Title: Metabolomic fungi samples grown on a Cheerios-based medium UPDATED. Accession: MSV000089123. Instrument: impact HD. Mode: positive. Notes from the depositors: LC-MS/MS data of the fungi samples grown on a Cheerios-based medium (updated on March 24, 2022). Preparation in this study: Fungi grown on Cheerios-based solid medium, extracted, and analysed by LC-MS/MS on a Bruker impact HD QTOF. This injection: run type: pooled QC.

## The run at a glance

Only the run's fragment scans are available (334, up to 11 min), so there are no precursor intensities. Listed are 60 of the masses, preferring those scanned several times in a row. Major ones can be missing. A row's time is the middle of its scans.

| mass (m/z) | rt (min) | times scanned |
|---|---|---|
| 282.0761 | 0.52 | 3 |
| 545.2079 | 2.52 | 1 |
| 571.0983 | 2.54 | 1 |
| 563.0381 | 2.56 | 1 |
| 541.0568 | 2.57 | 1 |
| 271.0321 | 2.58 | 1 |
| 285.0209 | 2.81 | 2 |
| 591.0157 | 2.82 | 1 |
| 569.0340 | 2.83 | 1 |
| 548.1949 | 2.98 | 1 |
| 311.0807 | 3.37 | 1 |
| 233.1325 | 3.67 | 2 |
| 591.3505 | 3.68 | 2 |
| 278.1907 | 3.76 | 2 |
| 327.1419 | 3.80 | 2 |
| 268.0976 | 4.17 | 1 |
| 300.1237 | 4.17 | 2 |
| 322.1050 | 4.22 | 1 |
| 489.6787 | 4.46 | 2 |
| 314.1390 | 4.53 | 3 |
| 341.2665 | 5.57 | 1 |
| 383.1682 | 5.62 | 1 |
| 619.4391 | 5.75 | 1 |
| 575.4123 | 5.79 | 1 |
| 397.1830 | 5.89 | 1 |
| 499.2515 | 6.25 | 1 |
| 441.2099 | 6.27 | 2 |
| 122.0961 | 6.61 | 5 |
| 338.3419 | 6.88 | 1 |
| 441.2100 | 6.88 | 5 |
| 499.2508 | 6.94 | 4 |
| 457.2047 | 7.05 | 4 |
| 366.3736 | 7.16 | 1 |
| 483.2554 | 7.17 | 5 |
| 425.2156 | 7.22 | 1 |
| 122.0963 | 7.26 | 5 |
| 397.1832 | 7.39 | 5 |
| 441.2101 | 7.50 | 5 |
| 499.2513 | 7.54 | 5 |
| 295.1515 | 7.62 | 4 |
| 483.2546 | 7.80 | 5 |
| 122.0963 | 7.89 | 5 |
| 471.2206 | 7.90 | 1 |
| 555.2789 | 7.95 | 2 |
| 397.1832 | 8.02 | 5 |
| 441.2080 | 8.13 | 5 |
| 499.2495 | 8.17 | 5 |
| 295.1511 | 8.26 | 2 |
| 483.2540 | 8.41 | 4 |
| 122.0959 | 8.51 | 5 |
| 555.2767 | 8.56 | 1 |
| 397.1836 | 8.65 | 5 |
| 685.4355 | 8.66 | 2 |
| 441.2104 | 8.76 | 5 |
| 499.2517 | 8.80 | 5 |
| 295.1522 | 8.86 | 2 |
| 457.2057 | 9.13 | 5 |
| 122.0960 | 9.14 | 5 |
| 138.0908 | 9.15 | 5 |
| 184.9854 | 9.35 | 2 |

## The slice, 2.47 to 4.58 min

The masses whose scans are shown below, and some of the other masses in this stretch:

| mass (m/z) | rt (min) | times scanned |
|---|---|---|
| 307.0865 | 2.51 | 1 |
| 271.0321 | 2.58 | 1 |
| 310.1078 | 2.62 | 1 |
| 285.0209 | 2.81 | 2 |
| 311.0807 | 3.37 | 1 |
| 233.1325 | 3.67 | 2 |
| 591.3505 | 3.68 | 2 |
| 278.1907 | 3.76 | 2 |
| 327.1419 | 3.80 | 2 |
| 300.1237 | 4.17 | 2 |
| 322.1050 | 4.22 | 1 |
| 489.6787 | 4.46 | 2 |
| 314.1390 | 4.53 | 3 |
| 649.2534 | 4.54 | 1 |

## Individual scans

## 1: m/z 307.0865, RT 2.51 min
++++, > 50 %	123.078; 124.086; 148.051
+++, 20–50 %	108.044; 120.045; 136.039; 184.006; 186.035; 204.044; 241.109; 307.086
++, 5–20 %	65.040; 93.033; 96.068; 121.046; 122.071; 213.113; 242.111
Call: Assigned product ions: 241.109 C13H13N4O+, 204.044 C6H10N3O3S+, 148.051 C7H6N3O+, 124.086 C6H10N3+. [M+H]+ of C13H14N4O3S, probably Cc1cc(C)nc(NS(=O)(=O)c2ccc(NC=O)cc2)n1. (p = 0.71). Class: Benzene and substituted derivatives.
Possible structures for C13H14N4O3S [M+H]+ (probability): Cc1cc(C)nc(NS(=O)(=O)c2ccc(NC=O)cc2)n1 (0.71) | other (0.29)

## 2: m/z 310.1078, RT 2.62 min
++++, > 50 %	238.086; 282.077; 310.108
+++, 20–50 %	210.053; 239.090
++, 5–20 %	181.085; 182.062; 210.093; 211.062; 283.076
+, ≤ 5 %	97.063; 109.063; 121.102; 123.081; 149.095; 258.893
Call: Ion formula probably C18H16NO4+. (p = 0.58)

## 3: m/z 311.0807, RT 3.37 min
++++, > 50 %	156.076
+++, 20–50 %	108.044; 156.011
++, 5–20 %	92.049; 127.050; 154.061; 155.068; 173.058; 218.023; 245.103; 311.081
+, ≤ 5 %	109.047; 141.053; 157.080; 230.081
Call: [M+H]+ of C12H14N4O4S, probably Sulfadimethoxine, COc1cc(NS(=O)(=O)c2ccc(N)cc2)nc(OC)n1. (p = 0.79). Class: Benzene and substituted derivatives.
Possible structures for C12H14N4O4S [M+H]+ (probability): Sulfadimethoxine, COc1cc(NS(=O)(=O)c2ccc(N)cc2)nc(OC)n1 (0.79) | sulphamoprine, COc1cc(OC)nc(NS(=O)(=O)c2ccc(N)cc2)n1 (0.09) | Sulfadoxine, COc1ncnc(NS(=O)(=O)c2ccc(N)cc2)c1OC (0.05) | other (0.07)

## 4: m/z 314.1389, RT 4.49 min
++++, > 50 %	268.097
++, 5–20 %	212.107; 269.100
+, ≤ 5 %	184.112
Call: Fragment formulas: 268.097 C16H14NO3+, 212.107 C14H14NO+. [M+H]+ of C18H19NO4, probably Coumarin 314, CCOC(=O)c1cc2cc3c4c(c2oc1=O)CCCN4CCC3. (p = 0.89). Class: Coumarins and derivatives.
Possible structures for C18H19NO4 [M+H]+ (probability): Coumarin 314, CCOC(=O)c1cc2cc3c4c(c2oc1=O)CCCN4CCC3 (0.89) | other (0.11)

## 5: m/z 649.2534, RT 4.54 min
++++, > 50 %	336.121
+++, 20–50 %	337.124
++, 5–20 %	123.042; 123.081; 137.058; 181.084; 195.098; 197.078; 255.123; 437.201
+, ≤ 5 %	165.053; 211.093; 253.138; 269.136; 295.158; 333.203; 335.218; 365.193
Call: Comes out with scan 4, and the two masses fit one molecule, C18H19NO4, as [M+H]+ there and [2M+Na]+ here. [2M+Na]+ of C18H19NO4, probably Coumarin 314, CCOC(=O)c1cc2cc3c4c(c2oc1=O)CCCN4CCC3. (p = 0.86) Class: Coumarins and derivatives. This ion alone may not settle the call.

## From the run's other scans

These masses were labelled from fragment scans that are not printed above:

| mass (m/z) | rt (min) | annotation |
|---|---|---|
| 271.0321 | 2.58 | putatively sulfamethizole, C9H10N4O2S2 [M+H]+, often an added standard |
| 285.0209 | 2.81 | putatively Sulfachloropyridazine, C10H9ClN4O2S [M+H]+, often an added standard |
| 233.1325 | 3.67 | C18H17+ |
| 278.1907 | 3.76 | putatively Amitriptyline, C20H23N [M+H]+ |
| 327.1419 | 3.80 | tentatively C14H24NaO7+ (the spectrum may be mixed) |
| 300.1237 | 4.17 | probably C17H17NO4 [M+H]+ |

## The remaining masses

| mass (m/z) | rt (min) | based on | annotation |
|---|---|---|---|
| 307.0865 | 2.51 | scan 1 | likely Cc1cc(C)nc(NS(=O)(=O)c2ccc(NC=O)cc2)n1, C13H14N4O3S [M+H]+ |
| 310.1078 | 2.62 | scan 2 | tentatively C18H16NO4+ |
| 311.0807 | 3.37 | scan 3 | likely Sulfadimethoxine, C12H14N4O4S [M+H]+, often an added standard |
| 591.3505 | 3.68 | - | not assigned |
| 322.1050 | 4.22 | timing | probably [M+Na]+ of the molecule that gives 300.1237 (C17H17NO4) |
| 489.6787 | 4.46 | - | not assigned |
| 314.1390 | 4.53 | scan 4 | likely Coumarin 314, C18H19NO4 [M+H]+, usually a lab contaminant |
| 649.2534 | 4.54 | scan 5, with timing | probably [2M+Na]+ of the molecule that gives 314.1390 (likely Coumarin 314), usually a lab contaminant |

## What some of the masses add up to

- At 4.17 min, 2 masses probably come from one molecule, C17H17NO4: 300.1237 [M+H]+ and 322.1050 [M+Na]+.
- At 4.53 min, 2 masses probably come from one molecule, likely Coumarin 314 (C18H19NO4), usually a lab contaminant: 314.1390 [M+H]+ and 649.2534 [2M+Na]+.